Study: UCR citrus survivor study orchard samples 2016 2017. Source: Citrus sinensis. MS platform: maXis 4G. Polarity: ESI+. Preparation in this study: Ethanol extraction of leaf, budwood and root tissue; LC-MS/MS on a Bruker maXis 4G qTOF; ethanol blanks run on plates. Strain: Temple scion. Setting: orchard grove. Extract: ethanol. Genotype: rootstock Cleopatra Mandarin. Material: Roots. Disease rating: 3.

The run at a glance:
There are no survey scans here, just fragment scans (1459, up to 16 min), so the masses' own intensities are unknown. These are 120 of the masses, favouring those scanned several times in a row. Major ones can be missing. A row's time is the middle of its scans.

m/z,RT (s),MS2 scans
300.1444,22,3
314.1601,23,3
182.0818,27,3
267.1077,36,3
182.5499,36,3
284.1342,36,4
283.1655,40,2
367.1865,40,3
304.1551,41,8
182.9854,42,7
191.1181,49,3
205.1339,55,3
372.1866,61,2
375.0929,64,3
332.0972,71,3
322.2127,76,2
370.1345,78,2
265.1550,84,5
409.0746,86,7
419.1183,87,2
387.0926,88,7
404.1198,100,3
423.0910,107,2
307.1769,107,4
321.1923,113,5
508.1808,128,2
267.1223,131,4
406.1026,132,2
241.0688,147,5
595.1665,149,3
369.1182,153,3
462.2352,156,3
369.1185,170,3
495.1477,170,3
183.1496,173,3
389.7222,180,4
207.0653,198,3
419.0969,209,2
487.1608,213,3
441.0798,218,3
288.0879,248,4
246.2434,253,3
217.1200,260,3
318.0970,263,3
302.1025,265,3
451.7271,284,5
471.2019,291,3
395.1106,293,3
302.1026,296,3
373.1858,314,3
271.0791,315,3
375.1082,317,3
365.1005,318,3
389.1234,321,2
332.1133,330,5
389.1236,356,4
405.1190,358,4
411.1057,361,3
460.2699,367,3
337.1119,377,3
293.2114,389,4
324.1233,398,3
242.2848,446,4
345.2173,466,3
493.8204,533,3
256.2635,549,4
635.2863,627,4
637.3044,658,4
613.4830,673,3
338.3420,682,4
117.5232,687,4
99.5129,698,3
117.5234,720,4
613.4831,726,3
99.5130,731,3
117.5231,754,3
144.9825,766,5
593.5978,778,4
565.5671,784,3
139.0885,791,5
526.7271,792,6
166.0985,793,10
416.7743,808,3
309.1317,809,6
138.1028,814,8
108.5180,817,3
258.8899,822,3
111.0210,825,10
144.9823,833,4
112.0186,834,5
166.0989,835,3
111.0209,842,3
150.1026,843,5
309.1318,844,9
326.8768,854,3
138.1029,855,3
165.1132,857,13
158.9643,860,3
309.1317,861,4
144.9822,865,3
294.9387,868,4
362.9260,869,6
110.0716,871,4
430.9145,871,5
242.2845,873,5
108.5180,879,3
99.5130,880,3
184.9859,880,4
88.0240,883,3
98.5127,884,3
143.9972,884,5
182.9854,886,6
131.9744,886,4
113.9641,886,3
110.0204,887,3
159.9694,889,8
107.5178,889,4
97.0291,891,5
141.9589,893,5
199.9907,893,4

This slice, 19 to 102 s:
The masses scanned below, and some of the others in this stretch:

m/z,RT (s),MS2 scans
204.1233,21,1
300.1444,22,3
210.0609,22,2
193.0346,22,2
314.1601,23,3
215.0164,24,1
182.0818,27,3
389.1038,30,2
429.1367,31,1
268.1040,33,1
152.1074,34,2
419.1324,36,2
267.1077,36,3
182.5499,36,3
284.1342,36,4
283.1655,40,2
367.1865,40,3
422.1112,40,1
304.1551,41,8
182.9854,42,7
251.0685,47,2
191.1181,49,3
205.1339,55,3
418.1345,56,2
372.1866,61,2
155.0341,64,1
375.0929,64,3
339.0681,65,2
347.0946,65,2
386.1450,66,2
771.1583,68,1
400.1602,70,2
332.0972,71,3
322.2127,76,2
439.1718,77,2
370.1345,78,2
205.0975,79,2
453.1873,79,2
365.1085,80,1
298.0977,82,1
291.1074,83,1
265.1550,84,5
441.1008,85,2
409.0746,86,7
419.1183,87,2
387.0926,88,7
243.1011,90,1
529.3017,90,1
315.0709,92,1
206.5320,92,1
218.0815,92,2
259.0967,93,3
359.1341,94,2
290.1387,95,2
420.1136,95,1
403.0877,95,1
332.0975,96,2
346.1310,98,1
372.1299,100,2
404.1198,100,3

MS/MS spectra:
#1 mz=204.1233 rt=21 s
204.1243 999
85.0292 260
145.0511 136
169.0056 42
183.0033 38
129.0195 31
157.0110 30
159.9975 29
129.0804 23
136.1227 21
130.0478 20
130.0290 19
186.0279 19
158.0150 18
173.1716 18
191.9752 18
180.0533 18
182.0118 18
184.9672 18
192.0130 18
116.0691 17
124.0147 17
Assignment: The ion is C9H18NO4+.
Assigned peaks: m/z 85.0292 C4H5O2+; m/z 145.0511 C6H9O4+; m/z 204.1243 C9H18NO4+ precursor

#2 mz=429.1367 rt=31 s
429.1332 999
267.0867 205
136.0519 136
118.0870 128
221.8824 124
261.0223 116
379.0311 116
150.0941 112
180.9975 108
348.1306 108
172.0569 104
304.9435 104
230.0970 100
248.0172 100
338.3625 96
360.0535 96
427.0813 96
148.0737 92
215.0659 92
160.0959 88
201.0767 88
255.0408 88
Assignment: Mass differences fit C6H10O5 to 267.0867. Fragments with one fitting formula: 118.0870 C5H12NO2+.

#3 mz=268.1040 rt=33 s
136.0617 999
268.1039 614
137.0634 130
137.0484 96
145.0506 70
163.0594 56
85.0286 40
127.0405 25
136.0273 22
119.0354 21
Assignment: Adenosine, Nc1ncnc2c1ncn2C1OC(CO)C(O)C1O; C10H13N5O4, [M+H]+. No standard was run. Class: Purine nucleosides.
Assigned peaks: m/z 85.0286 C4H5O2+; m/z 136.0617 C5H6N5+ protonated adenine; m/z 268.1039 C10H14N5O4+ precursor
Candidates for C10H13N5O4 [M+H]+, with the chance of each: Adenosine, Nc1ncnc2c1ncn2C1OC(CO)C(O)C1O 91%; something else 9%

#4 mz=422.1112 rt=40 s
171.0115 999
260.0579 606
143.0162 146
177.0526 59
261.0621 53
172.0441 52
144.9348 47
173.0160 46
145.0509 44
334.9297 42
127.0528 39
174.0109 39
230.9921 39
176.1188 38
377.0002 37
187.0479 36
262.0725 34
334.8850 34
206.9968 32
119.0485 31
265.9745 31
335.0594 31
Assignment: C16H24NO10S+; most likely C16H23NO10S as [M+H]+. No structure assigned.
Assigned peaks: m/z 143.0162 C6H7O2S+; m/z 145.0509 C6H9O4+; m/z 171.0115 C7H7O3S+; m/z 260.0579 C10H14NO5S+

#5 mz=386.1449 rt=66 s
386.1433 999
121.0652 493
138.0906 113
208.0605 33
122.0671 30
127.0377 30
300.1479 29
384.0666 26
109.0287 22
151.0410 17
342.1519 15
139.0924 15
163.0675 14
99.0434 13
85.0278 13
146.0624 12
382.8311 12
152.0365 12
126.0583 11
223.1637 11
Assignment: C17H24NO9+; most likely C17H23NO9 as [M+H]+. No structure assigned.
Assigned peaks: m/z 109.0287 C6H5O2+; m/z 121.0652 C8H9O+; m/z 138.0906 C8H12NO+; m/z 208.0605 C10H10NO4+; m/z 386.1433 C17H24NO9+ precursor
Candidates for C17H23NO9 [M+H]+, with the chance of each: NCCc1ccc(OC2OC(COC(=O)CC(=O)O)C(O)C(O)C2O)cc1 (in silico) 20%; something else 80%

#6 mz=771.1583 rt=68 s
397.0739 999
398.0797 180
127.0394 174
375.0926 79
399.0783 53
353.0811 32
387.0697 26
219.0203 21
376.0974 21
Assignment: Best ion formula, uncertain: C30H36NaO22+.
Assigned peaks: m/z 127.0394 C6H7O3+

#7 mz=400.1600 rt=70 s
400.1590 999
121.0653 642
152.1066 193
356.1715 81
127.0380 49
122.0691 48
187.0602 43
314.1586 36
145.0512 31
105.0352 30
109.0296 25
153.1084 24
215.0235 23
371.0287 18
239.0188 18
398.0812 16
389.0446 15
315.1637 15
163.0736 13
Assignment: C18H26NO9+; most likely C18H25NO9 as [M+H]+. No structure assigned.
Assigned peaks: m/z 121.0653 C8H9O+; m/z 127.0380 C6H7O3+; m/z 145.0512 C6H9O4+; m/z 152.1066 C9H14NO+; m/z 187.0602 C8H11O5+; m/z 314.1586 C15H24NO6+; m/z 356.1715 C17H26NO7+; m/z 400.1590 C18H26NO9+ precursor
Candidates for C18H25NO9 [M+H]+, with the chance of each: CNCCc1ccc(OC2OC(COC(=O)CC(=O)O)C(O)C(O)C2O)cc1 (in silico) 22%; something else 78%

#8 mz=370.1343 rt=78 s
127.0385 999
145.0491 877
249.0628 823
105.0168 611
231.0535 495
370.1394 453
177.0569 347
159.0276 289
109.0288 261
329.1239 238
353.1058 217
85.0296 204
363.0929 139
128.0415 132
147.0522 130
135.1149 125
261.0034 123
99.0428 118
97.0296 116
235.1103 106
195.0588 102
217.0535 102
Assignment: C13H24NO11+; most likely C13H20O11 as [M+NH4]+. No structure assigned.
Assigned peaks: m/z 85.0296 C4H5O2+; m/z 97.0296 C5H5O2+; m/z 109.0288 C6H5O2+; m/z 127.0385 C6H7O3+; m/z 145.0491 C6H9O4+; m/z 249.0628 C9H13O8+; m/z 353.1058 C13H21O11+; m/z 370.1394 C13H24NO11+ precursor

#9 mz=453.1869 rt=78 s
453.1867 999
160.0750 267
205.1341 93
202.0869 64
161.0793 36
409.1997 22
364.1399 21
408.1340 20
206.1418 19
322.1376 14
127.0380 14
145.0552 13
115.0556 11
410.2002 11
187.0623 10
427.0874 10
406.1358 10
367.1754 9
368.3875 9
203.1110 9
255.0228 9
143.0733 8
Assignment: C21H29N2O9+; most likely C21H28N2O9 as [M+H]+. No structure assigned.
Assigned peaks: m/z 115.0556 C9H7+; m/z 127.0380 C6H7O3+; m/z 160.0750 C10H10NO+; m/z 202.0869 C12H12NO2+; m/z 205.1341 C12H17N2O+; m/z 364.1399 C18H22NO7+; m/z 409.1997 C20H29N2O7+; m/z 453.1867 C21H29N2O9+ precursor
Candidates for C21H28N2O9 [M+H]+, with the chance of each: CN(C)CCc1c[nH]c2ccc(OC3OC(COC(=O)CC(=O)O)C(O)C(O)C3O)cc12 (in silico) 12%; CN(C)CCc1c[nH]c2cccc(OC3OC(COC(=O)CC(=O)O)C(O)C(O)C3O)c12 (in silico) 6%; something else 82%

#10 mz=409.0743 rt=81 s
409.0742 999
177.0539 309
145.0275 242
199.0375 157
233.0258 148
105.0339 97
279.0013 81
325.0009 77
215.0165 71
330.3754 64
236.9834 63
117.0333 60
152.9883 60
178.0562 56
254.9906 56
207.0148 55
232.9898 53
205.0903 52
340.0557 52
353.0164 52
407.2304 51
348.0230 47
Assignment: Best ion formula, uncertain: C16H18NaO11+.
Assigned peaks: m/z 105.0339 C7H5O+; m/z 117.0333 C8H5O+; m/z 199.0375 C10H8NaO3+; m/z 207.0148 C6H7O8+; m/z 215.0165 C6H8NaO7+; m/z 232.9898 C5H6NaO9+; m/z 279.0013 C8H7O11+; m/z 409.0742 C16H18NaO11+ precursor
Candidates for C16H18O11 [M+Na]+, with the chance of each: O-Feruloylgalactaric acid, COc1cc(C=CC(=O)OC(C(=O)O)C(O)C(O)C(O)C(=O)O)ccc1O 21%; COc1cc(C=CC(=O)OC(C(O)C(=O)O)C(O)C(O)C(=O)O)ccc1O (in silico) 3%; something else 76%

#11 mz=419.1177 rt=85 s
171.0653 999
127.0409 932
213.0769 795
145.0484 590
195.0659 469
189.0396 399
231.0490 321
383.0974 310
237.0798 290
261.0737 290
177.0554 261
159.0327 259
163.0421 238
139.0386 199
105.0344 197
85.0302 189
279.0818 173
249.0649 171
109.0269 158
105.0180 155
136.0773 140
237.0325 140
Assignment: C17H23O12+; most likely C17H22O12 as [M+H]+. No structure assigned. Class: Organooxygen compounds.
Assigned peaks: m/z 105.0180 C3H5O4+; m/z 105.0344 C7H5O+; m/z 139.0386 C7H7O3+; m/z 145.0484 C6H9O4+; m/z 171.0653 C8H11O4+; m/z 177.0554 C10H9O3+; m/z 189.0396 C7H9O6+; m/z 195.0659 C10H11O4+; m/z 213.0769 C10H13O5+; m/z 231.0490 C9H11O7+; m/z 383.0974 C17H19O10+
Candidates for C17H22O12 [M+H]+, with the chance of each: COc1cc(OC2OC(COC(=O)CC(=O)O)C(O)C(O)C2O)cc(OC)c1O (in silico) 10%; COc1cc(OC2OC(COC(=O)CC(=O)O)C(O)C(O)C2O)cc(O)c1OC (in silico) 3%; something else 87%

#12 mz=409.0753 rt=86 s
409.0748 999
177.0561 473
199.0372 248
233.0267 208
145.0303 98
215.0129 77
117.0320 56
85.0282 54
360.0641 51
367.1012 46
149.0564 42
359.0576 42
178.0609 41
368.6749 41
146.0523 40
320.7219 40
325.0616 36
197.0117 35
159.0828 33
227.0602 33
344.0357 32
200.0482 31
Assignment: Best ion formula, uncertain: C16H18NaO11+.
Assigned peaks: m/z 85.0282 C4H5O2+; m/z 117.0320 C6H6NaO+; m/z 149.0564 C7H10NaO2+; m/z 177.0561 C10H9O3+; m/z 199.0372 C10H8NaO3+; m/z 233.0267 C6H10NaO8+; m/z 359.0576 C12H16NaO11+; m/z 409.0748 C16H18NaO11+ precursor
Candidates for C16H18O11 [M+Na]+, with the chance of each: O-Feruloylgalactaric acid, COc1cc(C=CC(=O)OC(C(=O)O)C(O)C(O)C(O)C(=O)O)ccc1O 15%; something else 85%

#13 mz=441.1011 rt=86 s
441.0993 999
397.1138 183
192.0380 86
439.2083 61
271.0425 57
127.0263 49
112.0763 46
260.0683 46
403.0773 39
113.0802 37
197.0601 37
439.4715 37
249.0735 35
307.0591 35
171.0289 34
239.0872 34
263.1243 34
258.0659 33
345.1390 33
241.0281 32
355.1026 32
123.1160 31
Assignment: Elutes with scan 11, and the two masses fit one molecule, C17H22O12, as [M+H]+ there and [M+Na]+ here. That would make the ion C17H22NaO12+.
Assigned peaks: m/z 171.0289 C7H7O5+; m/z 197.0601 C13H9O2+; m/z 249.0735 C11H14NaO5+; m/z 263.1243 C13H20NaO4+; m/z 271.0425 C9H12NaO8+; m/z 397.1138 C16H22NaO10+; m/z 441.0993 C17H22NaO12+ precursor

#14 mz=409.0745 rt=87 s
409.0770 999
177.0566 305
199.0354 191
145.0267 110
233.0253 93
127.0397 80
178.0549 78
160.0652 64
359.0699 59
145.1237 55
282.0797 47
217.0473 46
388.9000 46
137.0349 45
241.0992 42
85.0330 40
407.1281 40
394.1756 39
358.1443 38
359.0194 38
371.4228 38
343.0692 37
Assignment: Best ion formula, uncertain: C16H18NaO11+.

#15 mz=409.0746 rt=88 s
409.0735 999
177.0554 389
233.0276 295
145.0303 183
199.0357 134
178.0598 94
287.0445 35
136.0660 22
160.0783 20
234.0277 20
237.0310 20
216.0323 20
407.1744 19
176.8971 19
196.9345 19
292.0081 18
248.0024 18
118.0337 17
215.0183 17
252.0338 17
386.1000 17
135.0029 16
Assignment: [M+Na]+ of C16H18O11, probably O-Feruloylgalactaric acid, COc1cc(C=CC(=O)OC(C(=O)O)C(O)C(O)C(O)C(=O)O)ccc1O.
Assigned peaks: m/z 177.0554 C10H9O3+ feruloyl acylium; m/z 199.0357 C10H8NaO3+; m/z 409.0735 C16H18NaO11+ precursor
Candidates for C16H18O11 [M+Na]+, with the chance of each: O-Feruloylgalactaric acid, COc1cc(C=CC(=O)OC(C(=O)O)C(O)C(O)C(O)C(=O)O)ccc1O 81%; something else 19%

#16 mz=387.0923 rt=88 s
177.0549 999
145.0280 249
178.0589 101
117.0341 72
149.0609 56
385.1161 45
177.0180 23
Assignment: Elutes with scan 15, and the two masses fit one molecule, C16H18O11, as [M+Na]+ there and [M+H]+ here. Tentatively O-Feruloylgalactaric acid, COc1cc(C=CC(=O)OC(C(=O)O)C(O)C(O)C(O)C(=O)O)ccc1O (C16H18O11, [M+H]+).
Assigned peaks: m/z 117.0341 C8H5O+; m/z 145.0280 C9H5O2+; m/z 149.0609 C9H9O2+; m/z 177.0549 C10H9O3+
Candidates for C16H18O11 [M+H]+, with the chance of each: O-Feruloylgalactaric acid, COc1cc(C=CC(=O)OC(C(=O)O)C(O)C(O)C(O)C(=O)O)ccc1O 50%; something else 50%

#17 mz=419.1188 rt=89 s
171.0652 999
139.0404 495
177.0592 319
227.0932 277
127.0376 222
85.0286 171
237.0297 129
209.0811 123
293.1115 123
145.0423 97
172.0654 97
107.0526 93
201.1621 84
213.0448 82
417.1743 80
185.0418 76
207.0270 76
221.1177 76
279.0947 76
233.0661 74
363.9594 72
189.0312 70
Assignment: Best ion formula, uncertain: C17H23O12+.
Assigned peaks: m/z 85.0286 C4H5O2+; m/z 139.0404 C7H7O3+; m/z 171.0652 C8H11O4+; m/z 209.0811 C11H13O4+; m/z 221.1177 C13H17O3+; m/z 227.0932 C11H15O5+; m/z 233.0661 C9H13O7+

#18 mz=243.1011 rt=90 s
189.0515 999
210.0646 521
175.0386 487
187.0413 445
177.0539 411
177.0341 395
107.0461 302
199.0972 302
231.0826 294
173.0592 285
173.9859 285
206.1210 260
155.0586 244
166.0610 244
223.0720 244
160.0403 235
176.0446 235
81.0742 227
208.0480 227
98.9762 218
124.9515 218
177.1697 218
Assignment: Mass differences fit C5H8 to 175.0386.

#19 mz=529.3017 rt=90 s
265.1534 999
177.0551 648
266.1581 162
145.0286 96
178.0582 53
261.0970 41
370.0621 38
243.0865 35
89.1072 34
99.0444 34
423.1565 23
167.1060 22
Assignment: The ion is C28H41N4O6+.
Assigned peaks: m/z 145.0286 C9H5O2+; m/z 177.0551 C10H9O3+; m/z 261.0970 C12H13N4O3+

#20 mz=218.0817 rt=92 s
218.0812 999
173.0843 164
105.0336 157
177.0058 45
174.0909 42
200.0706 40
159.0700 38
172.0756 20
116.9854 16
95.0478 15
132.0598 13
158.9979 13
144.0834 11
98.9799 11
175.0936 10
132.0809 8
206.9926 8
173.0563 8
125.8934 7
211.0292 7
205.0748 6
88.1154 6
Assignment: Tentatively 2-(1-methyl-4-oxoquinolin-2-yl)acetic acid, Cn1c(CC(=O)O)cc(=O)c2ccccc21 (C12H11NO3, [M+H]+). A better scan would help confirm this.
Assigned peaks: m/z 105.0336 C7H5O+; m/z 132.0809 C9H10N+; m/z 172.0756 C11H10NO+; m/z 174.0909 C11H12NO+; m/z 200.0706 C12H10NO2+; m/z 218.0812 C12H12NO3+ precursor
Candidates for C12H11NO3 [M+H]+, with the chance of each: 2-(1-methyl-4-oxoquinolin-2-yl)acetic acid, Cn1c(CC(=O)O)cc(=O)c2ccccc21 54%; 2-(1-methyl-2-oxoquinolin-4-yl)acetic acid, Cn1c(=O)cc(CC(=O)O)c2ccccc21 5%; something else 41%

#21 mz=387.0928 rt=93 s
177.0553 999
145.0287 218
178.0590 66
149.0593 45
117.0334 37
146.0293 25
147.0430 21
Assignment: Elutes with scan 15, and the two masses fit one molecule, C16H18O11, as [M+Na]+ there and [M+H]+ here. Tentatively O-Feruloylgalactaric acid, COc1cc(C=CC(=O)OC(C(=O)O)C(O)C(O)C(O)C(=O)O)ccc1O (C16H18O11, [M+H]+).
Assigned peaks: m/z 145.0287 C9H5O2+; m/z 149.0593 C9H9O2+; m/z 177.0553 C10H9O3+
Candidates for C16H18O11 [M+H]+, with the chance of each: O-Feruloylgalactaric acid, COc1cc(C=CC(=O)OC(C(=O)O)C(O)C(O)C(O)C(=O)O)ccc1O 50%; something else 50%

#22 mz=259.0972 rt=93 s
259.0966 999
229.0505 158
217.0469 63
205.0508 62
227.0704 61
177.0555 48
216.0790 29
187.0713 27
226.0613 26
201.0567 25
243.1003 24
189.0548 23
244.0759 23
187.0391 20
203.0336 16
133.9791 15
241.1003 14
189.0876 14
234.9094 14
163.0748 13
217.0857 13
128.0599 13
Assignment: C15H15O4+; most likely C15H14O4 as [M+H]+. No structure assigned.
Assigned peaks: m/z 163.0748 C10H11O2+; m/z 177.0555 C10H9O3+; m/z 187.0391 C11H7O3+; m/z 189.0548 C11H9O3+; m/z 201.0567 C12H9O3+; m/z 203.0336 C11H7O4+; m/z 205.0508 C11H9O4+; m/z 217.0857 C13H13O3+; m/z 227.0704 C14H11O3+; m/z 229.0505 C13H9O4+; m/z 259.0966 C15H15O4+ precursor

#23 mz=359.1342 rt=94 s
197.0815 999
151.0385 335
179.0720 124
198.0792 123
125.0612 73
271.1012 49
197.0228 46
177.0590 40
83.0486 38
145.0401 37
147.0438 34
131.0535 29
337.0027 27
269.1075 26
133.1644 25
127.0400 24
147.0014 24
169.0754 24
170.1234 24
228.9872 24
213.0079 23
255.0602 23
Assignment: Tentatively COc1cc(C(=O)CCOC2OC(CO)C(O)C(O)C2O)ccc1O or a related isomer (C16H22O9, [M+H]+).
Assigned peaks: m/z 125.0612 C7H9O2+; m/z 151.0385 C8H7O3+; m/z 179.0720 C10H11O3+; m/z 197.0815 C10H13O4+; m/z 271.1012 C9H19O9+
Candidates for C16H22O9 [M+H]+, with the chance of each: COc1cc(C(=O)CCOC2OC(CO)C(O)C(O)C2O)ccc1O 18%; something else 82%

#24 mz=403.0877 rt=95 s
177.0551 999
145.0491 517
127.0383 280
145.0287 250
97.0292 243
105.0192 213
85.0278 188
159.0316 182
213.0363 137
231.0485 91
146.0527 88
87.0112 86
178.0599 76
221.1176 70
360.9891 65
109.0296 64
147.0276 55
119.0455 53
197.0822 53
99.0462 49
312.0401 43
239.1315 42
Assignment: C16H19O12+; most likely C16H18O12 as [M+H]+. No structure assigned.
Assigned peaks: m/z 85.0278 C4H5O2+; m/z 97.0292 C5H5O2+; m/z 105.0192 C3H5O4+; m/z 109.0296 C6H5O2+; m/z 127.0383 C6H7O3+; m/z 145.0287 C9H5O2+; m/z 145.0491 C6H9O4+; m/z 177.0551 C10H9O3+; m/z 197.0822 C10H13O4+; m/z 231.0485 C9H11O7+

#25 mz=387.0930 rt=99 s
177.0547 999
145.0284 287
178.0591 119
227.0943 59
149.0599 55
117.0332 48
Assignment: Appears at about the same time as scan 15, and together they fit one molecule, C16H18O11, as [M+Na]+ there and [M+H]+ here. Tentatively O-Feruloylgalactaric acid, COc1cc(C=CC(=O)OC(C(=O)O)C(O)C(O)C(O)C(=O)O)ccc1O (C16H18O11, [M+H]+).
Assigned peaks: m/z 117.0332 C8H5O+; m/z 145.0284 C9H5O2+; m/z 149.0599 C9H9O2+; m/z 177.0547 C10H9O3+
Candidates for C16H18O11 [M+H]+, with the chance of each: O-Feruloylgalactaric acid, COc1cc(C=CC(=O)OC(C(=O)O)C(O)C(O)C(O)C(=O)O)ccc1O 50%; something else 50%

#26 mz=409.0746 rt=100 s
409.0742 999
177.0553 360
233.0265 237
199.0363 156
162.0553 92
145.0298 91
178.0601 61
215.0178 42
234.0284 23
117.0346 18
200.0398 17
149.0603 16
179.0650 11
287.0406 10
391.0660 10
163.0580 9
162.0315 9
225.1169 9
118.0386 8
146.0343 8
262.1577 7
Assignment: [M+Na]+ of C16H18O11, probably O-Feruloylgalactaric acid, COc1cc(C=CC(=O)OC(C(=O)O)C(O)C(O)C(O)C(=O)O)ccc1O.
Assigned peaks: m/z 117.0346 C8H5O+; m/z 145.0298 C9H5O2+; m/z 149.0603 C9H9O2+; m/z 177.0553 C10H9O3+ feruloyl acylium; m/z 199.0363 C10H8NaO3+; m/z 233.0265 C6H10NaO8+; m/z 409.0742 C16H18NaO11+ precursor
Candidates for C16H18O11 [M+Na]+, with the chance of each: O-Feruloylgalactaric acid, COc1cc(C=CC(=O)OC(C(=O)O)C(O)C(O)C(O)C(=O)O)ccc1O 85%; something else 15%

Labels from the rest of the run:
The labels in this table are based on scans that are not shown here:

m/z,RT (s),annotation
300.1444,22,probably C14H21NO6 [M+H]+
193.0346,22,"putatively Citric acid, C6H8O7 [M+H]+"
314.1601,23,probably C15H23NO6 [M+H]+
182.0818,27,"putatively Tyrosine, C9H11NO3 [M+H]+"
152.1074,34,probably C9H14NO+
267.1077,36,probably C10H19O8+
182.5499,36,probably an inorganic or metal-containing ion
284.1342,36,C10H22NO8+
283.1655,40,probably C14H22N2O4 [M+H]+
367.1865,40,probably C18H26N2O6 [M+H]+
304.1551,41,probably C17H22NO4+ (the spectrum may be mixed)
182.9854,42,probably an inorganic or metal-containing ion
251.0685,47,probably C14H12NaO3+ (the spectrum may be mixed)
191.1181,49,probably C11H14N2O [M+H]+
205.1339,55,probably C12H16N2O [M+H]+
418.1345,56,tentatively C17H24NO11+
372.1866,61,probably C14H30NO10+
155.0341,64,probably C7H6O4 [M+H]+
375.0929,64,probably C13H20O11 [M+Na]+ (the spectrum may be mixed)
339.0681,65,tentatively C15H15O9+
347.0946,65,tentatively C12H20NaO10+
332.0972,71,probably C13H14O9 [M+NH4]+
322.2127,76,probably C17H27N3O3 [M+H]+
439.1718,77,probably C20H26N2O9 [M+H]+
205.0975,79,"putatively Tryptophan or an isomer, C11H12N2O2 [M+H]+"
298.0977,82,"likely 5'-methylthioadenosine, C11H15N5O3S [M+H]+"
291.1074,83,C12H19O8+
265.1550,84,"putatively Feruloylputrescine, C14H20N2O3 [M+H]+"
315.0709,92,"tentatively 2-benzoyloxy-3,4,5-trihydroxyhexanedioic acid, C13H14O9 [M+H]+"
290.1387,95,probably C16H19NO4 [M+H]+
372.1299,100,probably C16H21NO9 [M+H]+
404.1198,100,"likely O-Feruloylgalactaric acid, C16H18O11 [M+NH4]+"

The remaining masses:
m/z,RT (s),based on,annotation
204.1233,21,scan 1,C9H18NO4+
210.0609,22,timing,probably [M+NH4]+ of the molecule that gives 193.0346 (putatively Citric acid)
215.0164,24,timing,probably [M+Na]+ of the molecule that gives 193.0346 (putatively Citric acid)
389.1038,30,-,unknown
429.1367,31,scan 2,unknown
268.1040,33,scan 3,"Adenosine, C10H13N5O4 [M+H]+"
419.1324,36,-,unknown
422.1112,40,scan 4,probably C16H23NO10S [M+H]+
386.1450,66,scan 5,probably C17H23NO9 [M+H]+
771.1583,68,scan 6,tentatively C30H36NaO22+
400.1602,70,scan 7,probably C18H25NO9 [M+H]+
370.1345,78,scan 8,probably C13H20O11 [M+NH4]+
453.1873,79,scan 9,probably C21H28N2O9 [M+H]+
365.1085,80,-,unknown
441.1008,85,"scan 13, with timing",probably [M+Na]+ of the molecule that gives 419.1183 (C17H22O12)
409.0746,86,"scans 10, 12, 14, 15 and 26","likely O-Feruloylgalactaric acid, C16H18O11 [M+Na]+"
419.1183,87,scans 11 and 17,probably C17H22O12 [M+H]+
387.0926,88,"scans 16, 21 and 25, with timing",probably [M+H]+ of the molecule that gives 409.0746 (likely O-Feruloylgalactaric acid)
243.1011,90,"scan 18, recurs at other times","unknown (perhaps background, or a peak's tail)"
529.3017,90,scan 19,C28H41N4O6+
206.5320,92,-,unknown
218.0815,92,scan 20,"tentatively 2-(1-methyl-4-oxoquinolin-2-yl)acetic acid, C12H11NO3 [M+H]+"
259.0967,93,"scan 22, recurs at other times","probably C15H14O4 [M+H]+ (perhaps background, or a peak's tail)"
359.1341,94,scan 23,"tentatively COc1cc(C(=O)CCOC2OC(CO)C(O)C(O)C2O)ccc1O or an isomer, C16H22O9 [M+H]+"
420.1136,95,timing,probably [M+NH4]+ of the molecule that gives 403.0877 (C16H18O12)
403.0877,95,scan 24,probably C16H18O12 [M+H]+
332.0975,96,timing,probably [M+NH4]+ of the molecule that gives 315.0709 (C13H14O9)
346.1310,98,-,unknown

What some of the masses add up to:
- At 22 s, 3 masses probably come from one molecule, putatively Citric acid (C6H8O7): 193.0346 [M+H]+, 215.0164 [M+Na]+ and 210.0609 [M+NH4]+.
- At 86 s, 2 masses probably come from one molecule, likely O-Feruloylgalactaric acid (C16H18O11): 409.0746 [M+Na]+ and 387.0926 [M+H]+.
- At 87 s, 2 masses probably come from one molecule, C17H22O12: 419.1183 [M+H]+ and 441.1008 [M+Na]+.
- At 92 s, 2 masses probably come from one molecule, tentatively 2-benzoyloxy-3,4,5-trihydroxyhexanedioic acid (C13H14O9): 315.0709 [M+H]+ and 332.0975 [M+NH4]+.
- At 95 s, 2 masses probably come from one molecule, C16H18O12: 403.0877 [M+H]+ and 420.1136 [M+NH4]+.